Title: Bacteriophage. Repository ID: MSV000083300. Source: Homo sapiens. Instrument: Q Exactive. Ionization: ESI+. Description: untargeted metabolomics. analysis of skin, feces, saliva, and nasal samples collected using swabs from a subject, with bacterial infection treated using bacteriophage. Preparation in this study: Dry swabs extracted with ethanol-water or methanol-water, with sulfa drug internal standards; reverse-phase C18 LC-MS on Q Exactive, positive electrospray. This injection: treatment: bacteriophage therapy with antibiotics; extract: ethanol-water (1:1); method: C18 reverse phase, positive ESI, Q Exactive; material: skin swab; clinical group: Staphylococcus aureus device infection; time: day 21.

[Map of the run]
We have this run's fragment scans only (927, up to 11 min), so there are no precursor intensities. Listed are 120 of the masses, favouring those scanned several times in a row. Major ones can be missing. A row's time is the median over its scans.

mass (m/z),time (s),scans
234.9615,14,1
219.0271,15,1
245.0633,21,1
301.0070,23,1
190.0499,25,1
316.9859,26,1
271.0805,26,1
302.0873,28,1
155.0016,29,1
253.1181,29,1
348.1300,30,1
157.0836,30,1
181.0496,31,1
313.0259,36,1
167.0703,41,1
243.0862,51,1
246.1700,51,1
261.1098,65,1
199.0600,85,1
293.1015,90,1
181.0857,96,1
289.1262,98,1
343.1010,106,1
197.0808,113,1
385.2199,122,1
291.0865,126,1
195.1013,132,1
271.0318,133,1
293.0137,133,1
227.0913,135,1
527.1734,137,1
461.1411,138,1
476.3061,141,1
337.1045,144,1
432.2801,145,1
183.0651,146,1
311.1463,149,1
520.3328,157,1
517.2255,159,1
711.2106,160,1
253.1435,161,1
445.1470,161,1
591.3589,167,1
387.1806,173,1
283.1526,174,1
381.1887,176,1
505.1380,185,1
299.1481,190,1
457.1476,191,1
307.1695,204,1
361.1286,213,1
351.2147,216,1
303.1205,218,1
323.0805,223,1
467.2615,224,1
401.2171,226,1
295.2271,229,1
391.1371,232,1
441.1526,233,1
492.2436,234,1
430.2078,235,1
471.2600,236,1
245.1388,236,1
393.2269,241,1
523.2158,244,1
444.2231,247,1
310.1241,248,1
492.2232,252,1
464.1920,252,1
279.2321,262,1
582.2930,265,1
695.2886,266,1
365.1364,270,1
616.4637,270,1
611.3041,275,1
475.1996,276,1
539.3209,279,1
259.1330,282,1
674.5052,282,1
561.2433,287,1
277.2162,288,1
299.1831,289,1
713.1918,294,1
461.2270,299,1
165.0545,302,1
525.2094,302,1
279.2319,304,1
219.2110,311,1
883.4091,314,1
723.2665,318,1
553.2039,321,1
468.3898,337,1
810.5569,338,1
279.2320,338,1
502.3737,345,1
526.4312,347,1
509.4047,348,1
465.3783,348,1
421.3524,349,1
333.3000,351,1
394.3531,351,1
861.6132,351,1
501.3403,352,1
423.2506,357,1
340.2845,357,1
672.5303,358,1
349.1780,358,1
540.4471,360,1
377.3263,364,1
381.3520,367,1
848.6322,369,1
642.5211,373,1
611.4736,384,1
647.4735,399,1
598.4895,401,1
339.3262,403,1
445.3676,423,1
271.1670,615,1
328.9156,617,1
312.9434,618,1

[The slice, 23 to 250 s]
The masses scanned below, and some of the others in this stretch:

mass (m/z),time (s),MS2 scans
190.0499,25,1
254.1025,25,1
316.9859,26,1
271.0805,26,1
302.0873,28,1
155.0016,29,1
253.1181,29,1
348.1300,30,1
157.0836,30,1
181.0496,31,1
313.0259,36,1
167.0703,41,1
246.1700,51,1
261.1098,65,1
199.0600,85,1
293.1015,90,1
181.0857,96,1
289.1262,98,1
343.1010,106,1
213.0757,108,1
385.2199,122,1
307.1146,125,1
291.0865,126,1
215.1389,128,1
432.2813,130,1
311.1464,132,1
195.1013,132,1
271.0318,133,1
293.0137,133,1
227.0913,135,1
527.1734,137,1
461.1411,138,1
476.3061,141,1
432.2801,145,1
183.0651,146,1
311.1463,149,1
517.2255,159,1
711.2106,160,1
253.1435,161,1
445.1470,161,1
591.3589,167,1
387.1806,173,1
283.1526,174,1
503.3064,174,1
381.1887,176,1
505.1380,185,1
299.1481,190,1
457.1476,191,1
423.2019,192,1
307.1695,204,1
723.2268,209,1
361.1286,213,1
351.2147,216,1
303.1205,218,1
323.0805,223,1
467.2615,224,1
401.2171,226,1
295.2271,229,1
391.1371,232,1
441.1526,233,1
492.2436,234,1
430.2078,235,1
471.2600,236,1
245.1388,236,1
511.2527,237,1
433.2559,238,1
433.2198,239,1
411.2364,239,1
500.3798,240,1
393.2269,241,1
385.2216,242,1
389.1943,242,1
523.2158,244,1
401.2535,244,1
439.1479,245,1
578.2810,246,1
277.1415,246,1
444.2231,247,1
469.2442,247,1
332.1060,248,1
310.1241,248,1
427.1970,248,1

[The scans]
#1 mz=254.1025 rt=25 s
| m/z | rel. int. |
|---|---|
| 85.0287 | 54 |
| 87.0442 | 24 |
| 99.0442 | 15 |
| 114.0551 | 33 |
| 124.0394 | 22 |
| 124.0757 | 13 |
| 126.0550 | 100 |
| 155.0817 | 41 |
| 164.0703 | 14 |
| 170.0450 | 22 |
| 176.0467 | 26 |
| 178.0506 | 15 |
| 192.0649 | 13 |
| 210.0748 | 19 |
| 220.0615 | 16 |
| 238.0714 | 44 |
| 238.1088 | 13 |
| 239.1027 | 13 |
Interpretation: Tentative composition C12H16NO5+. Estimated probability 0.83.
Fragment ions:
m/z 238.0714 C11H12NO5+ (loss of CH4)
m/z 220.0615 C11H10NO4+
m/z 192.0649 C10H10NO3+ (loss of C2H6O2)
m/z 178.0506 C9H8NO3+ (loss of C3H8O2)
m/z 176.0467 C10H8O3+•
m/z 170.0450 C7H8NO4+ (loss of C5H8O)
m/z 164.0703 C9H10NO2+ (loss of C3H6O3)
m/z 126.0550 C6H8NO2+ (loss of C6H8O3)
m/z 124.0757 C7H10NO+ (loss of C5H6O4)
m/z 124.0394 C6H6NO2+ (loss of C6H10O3)
m/z 114.0551 C5H8NO2+ (loss of C7H8O3)
m/z 99.0442 C5H7O2+ (loss of C7H9NO3)
m/z 87.0442 C4H7O2+ (loss of C8H9NO3)
m/z 85.0287 C4H5O2+ (loss of C8H11NO3)

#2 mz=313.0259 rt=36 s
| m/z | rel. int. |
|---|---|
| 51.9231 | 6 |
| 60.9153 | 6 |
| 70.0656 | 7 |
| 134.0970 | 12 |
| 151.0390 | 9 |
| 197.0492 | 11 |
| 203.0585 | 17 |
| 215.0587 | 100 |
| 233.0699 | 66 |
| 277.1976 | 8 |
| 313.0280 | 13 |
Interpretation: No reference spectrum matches. No formula scored well. Losses from the precursor: SO3 to 233.0699. Low-mass fragments fit 70.0656 C4H8N+.

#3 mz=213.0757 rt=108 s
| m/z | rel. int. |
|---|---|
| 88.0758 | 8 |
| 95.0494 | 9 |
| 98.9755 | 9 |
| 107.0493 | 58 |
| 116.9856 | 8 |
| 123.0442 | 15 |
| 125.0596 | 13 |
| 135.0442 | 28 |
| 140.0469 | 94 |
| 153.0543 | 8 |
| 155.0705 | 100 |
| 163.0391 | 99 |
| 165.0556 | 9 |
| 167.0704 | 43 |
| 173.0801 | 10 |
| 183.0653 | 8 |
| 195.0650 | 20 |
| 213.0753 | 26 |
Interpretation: Likely Danielone, COc1cc(C(=O)CO)cc(OC)c1O (C10H12O5, [M+H]+). Estimated probability 0.74. Likely class: Organooxygen compounds.
Candidates for C10H12O5 [M+H]+, with the chance of each:
Danielone, COc1cc(C(=O)CO)cc(OC)c1O, p=74%
not listed, p=26%
Fragment ions:
m/z 213.0753 C10H13O5+ (precursor)
m/z 195.0650 C10H11O4+ (loss of H2O)
m/z 183.0653 C9H11O4+ (loss of CH2O)
m/z 167.0704 C9H11O3+ (loss of CH2O2)
m/z 165.0556 C9H9O3+ (loss of CH4O2)
m/z 163.0391 C9H7O3+
m/z 155.0705 C8H11O3+ from *c1cc(OC)c(O)c(OC)c1
m/z 153.0543 C8H9O3+ from *c1cc(OC)c(O)c(OC)c1
m/z 140.0469 C7H8O3+•
m/z 135.0442 C8H7O2+ methylenedioxybenzyl or methoxybenzoyl
m/z 125.0596 C7H9O2+ (loss of C3H4O3)
m/z 123.0442 C7H7O2+ (loss of C3H6O3)
m/z 107.0493 C7H7O+ (loss of C3H6O4)
m/z 95.0494 C6H7O+ (loss of C4H6O4)

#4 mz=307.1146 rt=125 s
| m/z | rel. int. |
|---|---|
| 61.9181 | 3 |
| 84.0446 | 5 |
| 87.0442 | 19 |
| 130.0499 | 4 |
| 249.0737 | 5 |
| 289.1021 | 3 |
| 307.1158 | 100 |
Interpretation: Likely formula C14H20O6 ([M+Na]+, ion C14H20NaO6+). A better scan would help confirm this. Estimated probability 0.89.
Fragment ions:
m/z 307.1158 C14H20NaO6+ (precursor)
m/z 249.0737 C11H14NaO5+ (loss of C3H6O)
m/z 87.0442 C4H7O2+

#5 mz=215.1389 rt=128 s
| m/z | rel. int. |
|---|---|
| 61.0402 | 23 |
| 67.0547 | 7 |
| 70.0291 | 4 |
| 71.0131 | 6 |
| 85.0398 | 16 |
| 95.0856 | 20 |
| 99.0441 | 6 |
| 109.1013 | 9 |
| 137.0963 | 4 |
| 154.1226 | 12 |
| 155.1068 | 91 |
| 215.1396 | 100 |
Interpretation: Tentatively Dethiobiotin, CC1NC(=O)NC1CCCCCC(=O)O (C10H18N2O3, [M+H]+). Estimated probability 0.59.
Candidates for C10H18N2O3 [M+H]+, with the chance of each:
Dethiobiotin, CC1NC(=O)NC1CCCCCC(=O)O, p=59%
not listed, p=41%
Fragment ions:
m/z 215.1396 C10H19N2O3+ (precursor)
m/z 155.1068 C9H15O2+ (loss of CH4N2O)
m/z 154.1226 C9H16NO+ (loss of CH3NO2)
m/z 137.0963 C9H13O+ (loss of CH6N2O2)
m/z 109.1013 C8H13+ (loss of C2H6N2O3)
m/z 99.0441 C5H7O2+ (loss of C5H12N2O)
m/z 95.0856 C7H11+ (loss of C3H8N2O3)
m/z 85.0398 C3H5N2O+ (loss of C7H14O2)
m/z 71.0131 C3H3O2+ (loss of C7H16N2O)
m/z 70.0291 C3H4NO+ (loss of C7H15NO2)
m/z 67.0547 C5H7+ (loss of C5H12N2O3)

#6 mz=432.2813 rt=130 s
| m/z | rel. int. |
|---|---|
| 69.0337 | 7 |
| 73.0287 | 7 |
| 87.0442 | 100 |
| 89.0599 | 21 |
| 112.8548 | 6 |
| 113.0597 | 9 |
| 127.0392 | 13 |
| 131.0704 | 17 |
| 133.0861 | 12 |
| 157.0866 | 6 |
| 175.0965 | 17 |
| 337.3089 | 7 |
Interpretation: Likely Nonaethylene glycol, OCCOCCOCCOCCOCCOCCOCCOCCOCCO (C18H38O10, [M+NH4]+). Estimated probability 0.77.
Candidates for C18H38O10 [M+NH4]+, with the chance of each:
Nonaethylene glycol, OCCOCCOCCOCCOCCOCCOCCOCCOCCO, p=77%
not listed, p=23%
Fragment ions:
m/z 175.0965 C8H15O4+
m/z 157.0866 C8H13O3+
m/z 133.0861 C6H13O3+ from *CCOCCOCCO
m/z 131.0704 C6H11O3+
m/z 127.0392 C6H7O3+
m/z 113.0597 C6H9O2+
m/z 89.0599 C4H9O2+ from *CCOCCO
m/z 87.0442 C4H7O2+
m/z 73.0287 C3H5O2+
m/z 69.0337 C4H5O+

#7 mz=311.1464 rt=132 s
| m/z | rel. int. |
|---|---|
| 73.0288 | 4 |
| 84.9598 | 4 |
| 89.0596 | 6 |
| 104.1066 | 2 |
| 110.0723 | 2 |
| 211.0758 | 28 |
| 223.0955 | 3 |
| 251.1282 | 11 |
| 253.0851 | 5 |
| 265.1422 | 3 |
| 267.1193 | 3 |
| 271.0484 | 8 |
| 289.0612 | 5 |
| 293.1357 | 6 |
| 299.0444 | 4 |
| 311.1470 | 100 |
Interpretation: Composition C14H24NaO6+; not identified further. A better scan would help confirm this.

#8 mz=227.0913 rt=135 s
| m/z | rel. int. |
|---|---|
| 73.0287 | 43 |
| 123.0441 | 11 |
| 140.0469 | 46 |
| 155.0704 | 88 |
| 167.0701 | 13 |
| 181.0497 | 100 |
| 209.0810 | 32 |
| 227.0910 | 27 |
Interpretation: Likely COc1cc(C(=O)CCO)cc(OC)c1O (C11H14O5, [M+H]+). Estimated probability 0.73.
Candidates for C11H14O5 [M+H]+, with the chance of each:
COc1cc(C(=O)CCO)cc(OC)c1O, p=73%
not listed, p=27%
Fragment ions:
m/z 227.0910 C11H15O5+ (precursor)
m/z 209.0810 C11H13O4+ (loss of H2O)
m/z 181.0497 C9H9O4+ (loss of C2H6O)
m/z 167.0701 C9H11O3+ (loss of C2H4O2)
m/z 155.0704 C8H11O3+ from *c1cc(OC)c(O)c(OC)c1
m/z 140.0469 C7H8O3+•
m/z 123.0441 C7H7O2+ (loss of C4H8O3)
m/z 73.0287 C3H5O2+ (loss of C8H10O3)

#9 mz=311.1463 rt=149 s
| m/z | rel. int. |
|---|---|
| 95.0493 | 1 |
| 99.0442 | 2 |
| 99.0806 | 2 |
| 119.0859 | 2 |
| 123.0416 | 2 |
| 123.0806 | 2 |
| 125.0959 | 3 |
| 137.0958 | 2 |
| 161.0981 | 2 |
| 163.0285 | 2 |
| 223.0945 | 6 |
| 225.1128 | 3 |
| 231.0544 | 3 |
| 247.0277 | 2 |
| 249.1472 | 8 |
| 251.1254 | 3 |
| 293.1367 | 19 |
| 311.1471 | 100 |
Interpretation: Likely formula C14H24O6 ([M+Na]+, ion C14H24NaO6+). Estimated probability 0.94.
Candidates for C14H24O6 [M+Na]+, with the chance of each:
CC(=O)C1(C)OC(C)(C(O)C(C)C(=O)O)CC(C)C1O, p=19%
3,10-dihydroxy-4,9-dimethyldodec-6-enedioic acid, CC(CC=CCC(C)C(O)CC(=O)O)C(O)CC(=O)O, p=6%
not listed, p=75%
Fragment ions:
m/z 311.1471 C14H24NaO6+ (precursor)
m/z 293.1367 C14H22NaO5+ (loss of H2O)
m/z 251.1254 C12H20NaO4+ (loss of C2H4O2)
m/z 249.1472 C13H22NaO3+ (loss of CH2O3)
m/z 225.1128 C12H17O4+
m/z 223.0945 C10H16NaO4+ (loss of C4H8O2)
m/z 137.0958 C9H13O+ (loss of C5H11NaO5)
m/z 125.0959 C8H13O+ (loss of C6H11NaO5)
m/z 123.0806 C8H11O+ (loss of C6H13NaO5)
m/z 123.0416 C5H8NaO2+ (loss of C9H16O4)
m/z 119.0859 C9H11+
m/z 99.0806 C6H11O+
m/z 99.0442 C5H7O2+
m/z 95.0493 C6H7O+

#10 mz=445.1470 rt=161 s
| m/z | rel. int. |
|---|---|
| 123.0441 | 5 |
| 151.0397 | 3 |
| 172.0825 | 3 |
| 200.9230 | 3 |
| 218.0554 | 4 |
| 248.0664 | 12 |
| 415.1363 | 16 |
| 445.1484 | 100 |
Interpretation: Likely formula C21H26O9 ([M+Na]+, ion C21H26NaO9+). Estimated probability 0.94.
Candidates for C21H26O9 [M+Na]+, with the chance of each:
COc1cc(C(O)C(CO)Oc2c(OC)cc(C(=O)CCO)cc2OC)ccc1O, p=30%
not listed, p=70%
Fragment ions:
m/z 445.1484 C21H26NaO9+ (precursor)
m/z 415.1363 C20H24NaO8+ (loss of CH2O)
m/z 248.0664 C11H13NaO5+•
m/z 218.0554 C10H11NaO4+•
m/z 151.0397 C8H7O3+
m/z 123.0441 C7H7O2+

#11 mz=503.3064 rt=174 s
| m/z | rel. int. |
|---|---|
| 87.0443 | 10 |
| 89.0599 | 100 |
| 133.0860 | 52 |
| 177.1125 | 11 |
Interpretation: [M+H]+ of C22H46O12; probably undecaethylene glycol, OCCOCCOCCOCCOCCOCCOCCOCCOCCOCCOCCO or a near isomer. Estimated probability 0.84.
Candidates for C22H46O12 [M+H]+, with the chance of each:
undecaethylene glycol, OCCOCCOCCOCCOCCOCCOCCOCCOCCOCCOCCO, p=43%
not listed, p=57%
Fragment ions:
m/z 177.1125 C8H17O4+
m/z 133.0860 C6H13O3+
m/z 89.0599 C4H9O2+
m/z 87.0443 C4H7O2+

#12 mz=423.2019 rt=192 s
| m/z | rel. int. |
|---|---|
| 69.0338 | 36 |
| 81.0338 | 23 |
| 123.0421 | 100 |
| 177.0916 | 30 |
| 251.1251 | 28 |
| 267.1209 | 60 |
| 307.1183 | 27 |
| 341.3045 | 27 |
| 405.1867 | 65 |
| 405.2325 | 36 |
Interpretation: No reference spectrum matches. No formula scored well. Low-mass fragments fit 81.0338 C5H5O+, 69.0338 C4H5O+.

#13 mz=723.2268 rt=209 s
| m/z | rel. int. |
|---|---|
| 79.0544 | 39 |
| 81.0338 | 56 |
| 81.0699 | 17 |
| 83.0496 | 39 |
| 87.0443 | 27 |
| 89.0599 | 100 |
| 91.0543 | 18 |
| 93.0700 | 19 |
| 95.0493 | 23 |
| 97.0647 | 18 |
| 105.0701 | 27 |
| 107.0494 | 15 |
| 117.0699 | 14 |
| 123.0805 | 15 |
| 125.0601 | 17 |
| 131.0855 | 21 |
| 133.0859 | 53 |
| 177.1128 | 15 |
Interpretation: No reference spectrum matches. Tentative formulas, best first: C37H39O15+, score 0.18; C35H40NaO15+, score 0.10. Low-mass fragments fit 133.0859 C6H13O3+, 131.0855 C10H11+, 125.0601 C7H9O2+, 123.0805 C8H11O+, 117.0699 C9H9+, 107.0494 C7H7O+, 105.0701 C8H9+, 97.0647 C6H9O+, 95.0493 C6H7O+, 93.0700 C7H9+, 91.0543 C7H7+, 89.0599 C4H9O2+, 87.0443 C4H7O2+, 83.0496 C5H7O+, 81.0699 C6H9+, 81.0338 C5H5O+, 79.0544 C6H7+. Often a marker: 133.0859 (polyethylene glycol unit), 91.0543 (benzyl or tropylium), 89.0599 (polyethylene glycol unit); isomers are possible.

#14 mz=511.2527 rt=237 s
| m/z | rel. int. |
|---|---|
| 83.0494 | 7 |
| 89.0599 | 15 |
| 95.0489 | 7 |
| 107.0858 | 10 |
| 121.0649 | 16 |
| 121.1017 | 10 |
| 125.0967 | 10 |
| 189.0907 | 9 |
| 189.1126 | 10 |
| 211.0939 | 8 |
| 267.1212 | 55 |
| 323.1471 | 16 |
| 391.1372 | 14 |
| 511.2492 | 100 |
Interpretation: Tentative composition C24H40NaO10+. A better scan would help confirm this. Estimated probability 0.70.
Fragment ions:
m/z 511.2492 C24H40NaO10+ (precursor)
m/z 323.1471 C15H24NaO6+ (loss of C9H16O4)
m/z 267.1212 C12H20NaO5+
m/z 211.0939 C9H16NaO4+
m/z 189.1126 C9H17O4+
m/z 189.0907 C12H13O2+
m/z 125.0967 C8H13O+
m/z 121.1017 C9H13+
m/z 121.0649 C8H9O+
m/z 107.0858 C8H11+
m/z 95.0489 C6H7O+
m/z 89.0599 C4H9O2+
m/z 83.0494 C5H7O+

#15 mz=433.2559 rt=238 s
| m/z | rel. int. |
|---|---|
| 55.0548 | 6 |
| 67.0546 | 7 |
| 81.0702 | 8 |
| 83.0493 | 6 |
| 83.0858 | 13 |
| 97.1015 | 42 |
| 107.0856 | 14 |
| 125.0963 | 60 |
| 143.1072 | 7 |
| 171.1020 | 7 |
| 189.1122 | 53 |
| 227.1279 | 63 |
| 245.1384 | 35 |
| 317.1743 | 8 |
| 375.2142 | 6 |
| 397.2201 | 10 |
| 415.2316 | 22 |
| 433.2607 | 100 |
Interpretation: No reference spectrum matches. Tentative formulas, best first: C23H38NaO6+, score 0.09. Low-mass fragments fit 171.1020 C9H15O3+, 143.1072 C8H15O2+, 125.0963 C8H13O+, 107.0856 C8H11+, 97.1015 C7H13+, 83.0858 C6H11+, 83.0493 C5H7O+, 81.0702 C6H9+, 67.0546 C5H7+, 55.0548 C4H7+.

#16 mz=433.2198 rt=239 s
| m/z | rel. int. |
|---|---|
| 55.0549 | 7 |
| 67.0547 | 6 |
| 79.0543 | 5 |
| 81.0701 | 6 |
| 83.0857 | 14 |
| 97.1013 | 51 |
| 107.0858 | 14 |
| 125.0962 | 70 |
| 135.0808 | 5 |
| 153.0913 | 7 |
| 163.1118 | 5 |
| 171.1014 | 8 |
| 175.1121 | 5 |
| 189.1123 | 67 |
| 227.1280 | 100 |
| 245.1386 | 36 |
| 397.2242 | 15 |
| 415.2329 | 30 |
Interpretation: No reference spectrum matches. Tentative formulas, best first: C22H34NaO7+, score 0.18. Low-mass fragments fit 163.1118 C11H15O+, 135.0808 C9H11O+, 125.0962 C8H13O+, 107.0858 C8H11+, 97.1013 C7H13+, 83.0857 C6H11+, 81.0701 C6H9+, 79.0543 C6H7+, 67.0547 C5H7+, 55.0549 C4H7+.

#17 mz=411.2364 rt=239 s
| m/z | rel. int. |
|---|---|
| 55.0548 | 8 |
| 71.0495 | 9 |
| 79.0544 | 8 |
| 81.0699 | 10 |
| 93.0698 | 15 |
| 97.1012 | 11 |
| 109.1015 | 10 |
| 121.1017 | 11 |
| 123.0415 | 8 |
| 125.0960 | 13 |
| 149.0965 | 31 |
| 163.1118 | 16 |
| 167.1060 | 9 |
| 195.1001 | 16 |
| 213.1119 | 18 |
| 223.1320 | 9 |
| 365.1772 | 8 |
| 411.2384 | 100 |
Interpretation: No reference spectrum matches. No formula scored well. Low-mass fragments fit 163.1118 C11H15O+, 149.0965 C10H13O+, 125.0960 C8H13O+, 121.1017 C9H13+, 109.1015 C8H13+, 97.1012 C7H13+, 93.0698 C7H9+, 81.0699 C6H9+, 79.0544 C6H7+, 71.0495 C4H7O+, 55.0548 C4H7+.

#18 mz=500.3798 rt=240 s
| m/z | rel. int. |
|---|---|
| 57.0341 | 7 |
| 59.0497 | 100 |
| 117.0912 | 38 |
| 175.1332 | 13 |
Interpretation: Likely PPG (8), CC(O)COC(C)COC(C)COC(C)COC(C)COC(C)COC(C)COC(C)CO (C24H50O9, [M+NH4]+). Estimated probability 0.72.
Candidates for C24H50O9 [M+NH4]+, with the chance of each:
PPG (8), CC(O)COC(C)COC(C)COC(C)COC(C)COC(C)COC(C)COC(C)CO, p=72%
CC(O)COC(C)COC(C)COC(C)COCC(C)OCC(C)OCC(C)OCC(C)O, p=6%
not listed, p=22%
Fragment ions:
m/z 175.1332 C9H19O3+
m/z 117.0912 C6H13O2+
m/z 59.0497 C3H7O+
m/z 57.0341 C3H5O+

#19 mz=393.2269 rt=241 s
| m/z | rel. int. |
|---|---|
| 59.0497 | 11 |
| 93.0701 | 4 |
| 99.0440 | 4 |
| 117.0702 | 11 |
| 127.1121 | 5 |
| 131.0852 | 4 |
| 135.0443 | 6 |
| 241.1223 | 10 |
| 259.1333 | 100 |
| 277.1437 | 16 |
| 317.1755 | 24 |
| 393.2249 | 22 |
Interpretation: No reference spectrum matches. Tentative formulas, best first: C22H33O6+, score 0.85. Assuming C22H33O6+: fragment formulas: 317.1755 C19H25O4+, 277.1437 C16H21O4+, 259.1333 C16H19O3+, 135.0443 C8H7O2+, 131.0852 C10H11+, 127.1121 C8H15O+, 117.0702 C9H9+, 99.0440 C5H7O2+, 93.0701 C7H9+, 59.0497 C3H7O+.

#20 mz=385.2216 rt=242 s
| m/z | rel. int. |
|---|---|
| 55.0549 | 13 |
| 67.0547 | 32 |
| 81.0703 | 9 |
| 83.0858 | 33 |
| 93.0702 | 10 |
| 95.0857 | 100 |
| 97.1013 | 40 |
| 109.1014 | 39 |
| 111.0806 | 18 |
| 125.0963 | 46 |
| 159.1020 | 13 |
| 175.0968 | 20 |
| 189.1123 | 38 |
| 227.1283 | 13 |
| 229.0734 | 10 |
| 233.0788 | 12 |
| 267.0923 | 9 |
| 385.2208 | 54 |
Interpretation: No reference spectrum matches. Tentative formulas, best first: C20H33O7+, score 0.76. Assuming C20H33O7+: assigned product ions: 227.1283 C12H19O4+, 189.1123 C9H17O4+, 175.0968 C8H15O4+, 159.1020 C8H15O3+, 125.0963 C8H13O+, 111.0806 C7H11O+, 109.1014 C8H13+, 97.1013 C7H13+, 95.0857 C7H11+, 93.0702 C7H9+, 83.0858 C6H11+, 81.0703 C6H9+, 67.0547 C5H7+, 55.0549 C4H7+.

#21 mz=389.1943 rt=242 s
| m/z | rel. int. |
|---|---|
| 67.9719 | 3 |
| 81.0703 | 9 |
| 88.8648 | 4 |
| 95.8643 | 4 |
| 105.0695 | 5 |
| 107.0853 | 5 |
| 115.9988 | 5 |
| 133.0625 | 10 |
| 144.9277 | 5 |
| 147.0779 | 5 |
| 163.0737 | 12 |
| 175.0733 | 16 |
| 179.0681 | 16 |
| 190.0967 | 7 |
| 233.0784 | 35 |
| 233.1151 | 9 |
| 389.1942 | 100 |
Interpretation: Tentative composition C20H30NaO6+. A better scan would help confirm this. Estimated probability 0.83.
Fragment ions:
m/z 389.1942 C20H30NaO6+ (precursor)
m/z 233.1151 C12H18NaO3+ (loss of C8H12O3)
m/z 233.0784 C11H14NaO4+ (loss of C9H16O2)
m/z 179.0681 C8H12NaO3+
m/z 175.0733 C9H12NaO2+
m/z 163.0737 C8H12NaO2+
m/z 147.0779 C8H12NaO+
m/z 133.0625 C7H10NaO+
m/z 107.0853 C8H11+
m/z 105.0695 C8H9+
m/z 81.0703 C6H9+

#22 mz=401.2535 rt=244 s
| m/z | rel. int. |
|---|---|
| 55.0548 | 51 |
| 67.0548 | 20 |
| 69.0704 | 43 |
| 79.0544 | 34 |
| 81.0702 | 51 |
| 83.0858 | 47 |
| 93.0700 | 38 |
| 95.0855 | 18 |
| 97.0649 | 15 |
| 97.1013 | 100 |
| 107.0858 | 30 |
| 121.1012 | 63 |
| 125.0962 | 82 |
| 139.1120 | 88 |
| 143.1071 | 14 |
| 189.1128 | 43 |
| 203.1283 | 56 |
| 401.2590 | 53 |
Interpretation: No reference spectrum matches. Tentative formulas, best first: C21H37O7+, score 0.89. The first would be C21H36O7 as [M+H]+. Assuming C21H37O7+: fragments: 203.1283 C10H19O4+, 189.1128 C9H17O4+, 143.1071 C8H15O2+, 139.1120 C9H15O+, 125.0962 C8H13O+, 121.1012 C9H13+, 107.0858 C8H11+, 97.1013 C7H13+, 97.0649 C6H9O+, 95.0855 C7H11+, 93.0700 C7H9+, 83.0858 C6H11+, 81.0702 C6H9+, 79.0544 C6H7+, 69.0704 C5H9+, 67.0548 C5H7+, 55.0548 C4H7+.

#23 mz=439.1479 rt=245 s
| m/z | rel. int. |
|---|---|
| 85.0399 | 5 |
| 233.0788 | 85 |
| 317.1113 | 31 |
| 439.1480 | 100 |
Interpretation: Likely formula C21H24N2O7 ([M+Na]+, ion C21H24N2NaO7+). Estimated probability 0.85. Likely class: Benzene and substituted derivatives.
Fragment ions:
m/z 439.1480 C21H24N2NaO7+ (precursor)
m/z 317.1113 C14H18N2NaO5+ (loss of C7H6O2)
m/z 233.0788 C11H14NaO4+
m/z 85.0399 C3H5N2O+

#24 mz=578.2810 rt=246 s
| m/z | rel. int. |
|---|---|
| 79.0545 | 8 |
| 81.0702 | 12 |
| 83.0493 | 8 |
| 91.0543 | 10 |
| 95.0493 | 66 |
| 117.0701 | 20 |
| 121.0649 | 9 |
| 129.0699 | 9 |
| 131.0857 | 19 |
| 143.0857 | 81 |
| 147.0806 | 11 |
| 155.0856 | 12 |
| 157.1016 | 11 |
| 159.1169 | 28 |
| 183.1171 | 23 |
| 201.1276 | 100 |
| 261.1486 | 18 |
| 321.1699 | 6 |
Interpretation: Likely formula C26H40O13 ([M+NH4]+, ion C26H44NO13+). Estimated probability 0.88.
Fragment ions:
m/z 321.1699 C18H25O5+
m/z 261.1486 C16H21O3+
m/z 201.1276 C14H17O+
m/z 183.1171 C14H15+
m/z 159.1169 C12H15+
m/z 157.1016 C12H13+
m/z 155.0856 C12H11+
m/z 147.0806 C10H11O+
m/z 143.0857 C11H11+
m/z 131.0857 C10H11+
m/z 129.0699 C10H9+
m/z 121.0649 C8H9O+
m/z 117.0701 C9H9+
m/z 95.0493 C6H7O+
m/z 91.0543 C7H7+
m/z 83.0493 C5H7O+
m/z 81.0702 C6H9+
m/z 79.0545 C6H7+

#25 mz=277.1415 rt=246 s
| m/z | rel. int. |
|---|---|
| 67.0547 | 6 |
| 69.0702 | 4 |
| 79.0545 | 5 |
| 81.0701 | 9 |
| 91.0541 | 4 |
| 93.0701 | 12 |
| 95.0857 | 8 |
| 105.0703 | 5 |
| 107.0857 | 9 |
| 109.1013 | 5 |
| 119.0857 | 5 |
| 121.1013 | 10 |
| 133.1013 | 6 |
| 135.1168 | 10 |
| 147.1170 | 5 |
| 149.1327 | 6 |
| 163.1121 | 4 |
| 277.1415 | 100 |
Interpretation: Likely formula C14H22O4 ([M+Na]+, ion C14H22NaO4+). Estimated probability 0.87.
Fragment ions:
m/z 277.1415 C14H22NaO4+ (precursor)
m/z 163.1121 C11H15O+ (loss of C3H7NaO3)
m/z 149.1327 C11H17+ (loss of C3H5NaO4)
m/z 147.1170 C11H15+ (loss of C3H7NaO4)
m/z 135.1168 C10H15+ (loss of C4H7NaO4)
m/z 133.1013 C10H13+ (loss of C4H9NaO4)
m/z 121.1013 C9H13+ (loss of C5H9NaO4)
m/z 119.0857 C9H11+ (loss of C5H11NaO4)
m/z 109.1013 C8H13+ (loss of C6H9NaO4)
m/z 107.0857 C8H11+ (loss of C6H11NaO4)
m/z 105.0703 C8H9+ (loss of C6H13NaO4)
m/z 95.0857 C7H11+ (loss of C7H11NaO4)
m/z 93.0701 C7H9+ (loss of C7H13NaO4)
m/z 91.0541 C7H7+ (loss of C7H15NaO4)
m/z 81.0701 C6H9+ (loss of C8H13NaO4)
m/z 79.0545 C6H7+ (loss of C8H15NaO4)
m/z 69.0702 C5H9+
m/z 67.0547 C5H7+

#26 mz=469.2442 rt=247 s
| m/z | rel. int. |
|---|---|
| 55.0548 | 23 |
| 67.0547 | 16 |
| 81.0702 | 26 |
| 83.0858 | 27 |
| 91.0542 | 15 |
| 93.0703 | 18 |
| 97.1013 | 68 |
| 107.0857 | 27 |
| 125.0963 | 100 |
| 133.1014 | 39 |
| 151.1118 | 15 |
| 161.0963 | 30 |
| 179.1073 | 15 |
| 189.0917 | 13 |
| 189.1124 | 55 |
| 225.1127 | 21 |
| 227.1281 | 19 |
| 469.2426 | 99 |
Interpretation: Tentative composition C24H37O9+. Estimated probability 0.57.
Fragment ions:
m/z 469.2426 C24H37O9+ (precursor)
m/z 227.1281 C12H19O4+
m/z 225.1127 C12H17O4+
m/z 189.1124 C9H17O4+
m/z 189.0917 C12H13O2+
m/z 179.1073 C11H15O2+
m/z 161.0963 C11H13O+
m/z 151.1118 C10H15O+
m/z 133.1014 C10H13+
m/z 125.0963 C8H13O+
m/z 107.0857 C8H11+
m/z 97.1013 C7H13+
m/z 93.0703 C7H9+
m/z 91.0542 C7H7+
m/z 83.0858 C6H11+
m/z 81.0702 C6H9+
m/z 67.0547 C5H7+
m/z 55.0548 C4H7+

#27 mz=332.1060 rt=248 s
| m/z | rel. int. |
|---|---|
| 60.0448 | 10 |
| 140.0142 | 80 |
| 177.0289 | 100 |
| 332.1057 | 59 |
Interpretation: Tentative composition C12H24NNaO4PS+. Estimated probability 0.52.
Fragment ions:
m/z 332.1057 C12H24NNaO4PS+ (precursor)
m/z 177.0289 C4H11NaO4P+ (loss of C8H13NS)
m/z 60.0448 C2H6NO+

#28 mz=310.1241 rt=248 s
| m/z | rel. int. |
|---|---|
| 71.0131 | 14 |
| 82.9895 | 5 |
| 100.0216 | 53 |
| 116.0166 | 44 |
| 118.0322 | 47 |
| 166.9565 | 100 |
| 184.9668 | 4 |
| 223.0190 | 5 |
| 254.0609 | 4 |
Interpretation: Likely formula C12H24NO4PS ([M+H]+, ion C12H25NO4PS+). Estimated probability 0.82.
Fragment ions:
m/z 254.0609 C8H17NO4PS+ (loss of C4H8)
m/z 223.0190 C7H12O4PS+ (loss of C5H13N)
m/z 166.9565 C3H4O4PS+ (loss of C9H21N)
m/z 118.0322 C4H8NOS+ (loss of C8H17O3P)
m/z 116.0166 C4H6NOS+ (loss of C8H19O3P)
m/z 100.0216 C4H6NS+
m/z 82.9895 H4O3P+

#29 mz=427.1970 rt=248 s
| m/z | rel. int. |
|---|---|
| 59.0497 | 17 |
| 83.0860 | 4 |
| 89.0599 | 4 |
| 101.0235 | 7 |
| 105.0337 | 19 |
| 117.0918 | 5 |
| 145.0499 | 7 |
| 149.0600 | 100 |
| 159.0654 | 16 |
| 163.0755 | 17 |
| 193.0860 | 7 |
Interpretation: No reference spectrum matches. Tentative formulas, best first: C21H31O9+, score 0.81; C22H35O4S2+, score 0.11. The first would be C21H30O9 as [M+H]+. Assuming C21H31O9+: fragments: 193.0860 C11H13O3+, 163.0755 C10H11O2+, 159.0654 C7H11O4+, 149.0600 C9H9O2+, 145.0499 C6H9O4+, 117.0918 C6H13O2+, 105.0337 C7H5O+, 101.0235 C4H5O3+, 89.0599 C4H9O2+, 83.0860 C6H11+, 59.0497 C3H7O+.

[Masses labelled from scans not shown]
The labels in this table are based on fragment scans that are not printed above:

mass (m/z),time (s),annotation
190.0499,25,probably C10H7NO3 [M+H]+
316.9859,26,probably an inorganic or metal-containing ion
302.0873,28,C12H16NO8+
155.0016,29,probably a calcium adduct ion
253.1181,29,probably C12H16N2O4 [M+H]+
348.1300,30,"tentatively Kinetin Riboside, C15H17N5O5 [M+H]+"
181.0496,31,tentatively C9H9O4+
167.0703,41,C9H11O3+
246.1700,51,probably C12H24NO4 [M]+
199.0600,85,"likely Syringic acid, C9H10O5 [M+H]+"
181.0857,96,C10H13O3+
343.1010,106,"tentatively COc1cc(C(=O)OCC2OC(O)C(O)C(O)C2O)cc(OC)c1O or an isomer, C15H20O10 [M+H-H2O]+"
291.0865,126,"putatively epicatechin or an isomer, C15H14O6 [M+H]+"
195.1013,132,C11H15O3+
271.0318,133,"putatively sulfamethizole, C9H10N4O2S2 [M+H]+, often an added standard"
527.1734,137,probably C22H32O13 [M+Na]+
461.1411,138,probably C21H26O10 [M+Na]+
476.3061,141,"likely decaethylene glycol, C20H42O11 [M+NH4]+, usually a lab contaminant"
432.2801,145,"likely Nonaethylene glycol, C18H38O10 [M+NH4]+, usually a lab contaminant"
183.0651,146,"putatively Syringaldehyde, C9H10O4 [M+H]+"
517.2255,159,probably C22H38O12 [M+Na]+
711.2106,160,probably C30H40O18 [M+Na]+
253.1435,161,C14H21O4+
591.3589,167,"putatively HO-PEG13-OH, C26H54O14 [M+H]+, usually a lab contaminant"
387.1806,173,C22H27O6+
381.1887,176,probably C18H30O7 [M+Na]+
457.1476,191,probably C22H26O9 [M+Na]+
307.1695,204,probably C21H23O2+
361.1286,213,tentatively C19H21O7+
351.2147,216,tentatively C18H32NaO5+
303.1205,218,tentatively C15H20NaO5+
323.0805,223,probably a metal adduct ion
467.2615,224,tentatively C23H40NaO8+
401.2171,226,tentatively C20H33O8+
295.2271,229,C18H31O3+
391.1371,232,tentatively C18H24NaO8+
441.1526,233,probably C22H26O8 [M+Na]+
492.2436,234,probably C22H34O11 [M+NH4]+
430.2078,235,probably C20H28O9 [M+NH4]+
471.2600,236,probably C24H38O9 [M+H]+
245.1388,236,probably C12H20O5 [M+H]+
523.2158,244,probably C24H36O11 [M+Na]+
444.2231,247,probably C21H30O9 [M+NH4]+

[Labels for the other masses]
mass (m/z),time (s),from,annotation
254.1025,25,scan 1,tentatively C12H16NO5+
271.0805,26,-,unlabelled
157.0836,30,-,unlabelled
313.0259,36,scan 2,unlabelled
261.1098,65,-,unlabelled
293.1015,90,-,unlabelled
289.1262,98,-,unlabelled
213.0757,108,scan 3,"likely Danielone, C10H12O5 [M+H]+"
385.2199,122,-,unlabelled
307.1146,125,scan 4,probably C14H20O6 [M+Na]+
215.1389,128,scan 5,"tentatively Dethiobiotin, C10H18N2O3 [M+H]+"
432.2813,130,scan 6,"likely Nonaethylene glycol, C18H38O10 [M+NH4]+, usually a lab contaminant"
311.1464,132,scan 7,probably C14H24NaO6+
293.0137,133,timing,"probably [M+Na]+ of the molecule that gives 271.0318 (putatively sulfamethizole), often an added standard"
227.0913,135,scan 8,"likely COc1cc(C(=O)CCO)cc(OC)c1O, C11H14O5 [M+H]+"
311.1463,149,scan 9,probably C14H24O6 [M+Na]+
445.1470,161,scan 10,probably C21H26O9 [M+Na]+
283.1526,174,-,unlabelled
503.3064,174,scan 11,"likely undecaethylene glycol or an isomer, C22H46O12 [M+H]+, usually a lab contaminant"
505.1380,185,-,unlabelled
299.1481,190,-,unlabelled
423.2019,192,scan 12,unlabelled
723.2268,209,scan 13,unlabelled
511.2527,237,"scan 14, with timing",probably [2M+Na]+ of the molecule that gives 245.1388 (C12H20O5)
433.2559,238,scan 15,unlabelled
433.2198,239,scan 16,unlabelled
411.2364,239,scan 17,unlabelled
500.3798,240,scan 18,"likely PPG (8), C24H50O9 [M+NH4]+, usually a lab contaminant"
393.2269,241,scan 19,unlabelled
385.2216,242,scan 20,unlabelled
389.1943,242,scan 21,tentatively C20H30NaO6+
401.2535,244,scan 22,unlabelled
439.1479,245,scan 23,probably C21H24N2O7 [M+Na]+
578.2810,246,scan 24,probably C26H40O13 [M+NH4]+
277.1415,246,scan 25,probably C14H22O4 [M+Na]+
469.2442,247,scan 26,tentatively C24H37O9+
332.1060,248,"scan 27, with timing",probably [M+Na]+ of the molecule that gives 310.1241 (C12H24NO4PS)
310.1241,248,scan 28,probably C12H24NO4PS [M+H]+
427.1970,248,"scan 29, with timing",probably [M+H]+ of the molecule that gives 444.2231 (C21H30O9)

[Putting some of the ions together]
- At 133 s, 2 masses probably come from one molecule, putatively sulfamethizole (C9H10N4O2S2), often an added standard: 271.0318 [M+H]+ and 293.0137 [M+Na]+.
- At 236 s, 2 masses probably come from one molecule, C12H20O5: 245.1388 [M+H]+ and 511.2527 [2M+Na]+.
- At 247 s, 2 masses probably come from one molecule, C21H30O9: 444.2231 [M+NH4]+ and 427.1970 [M+H]+.
- At 248 s, 2 masses probably come from one molecule, C12H24NO4PS: 310.1241 [M+H]+ and 332.1060 [M+Na]+.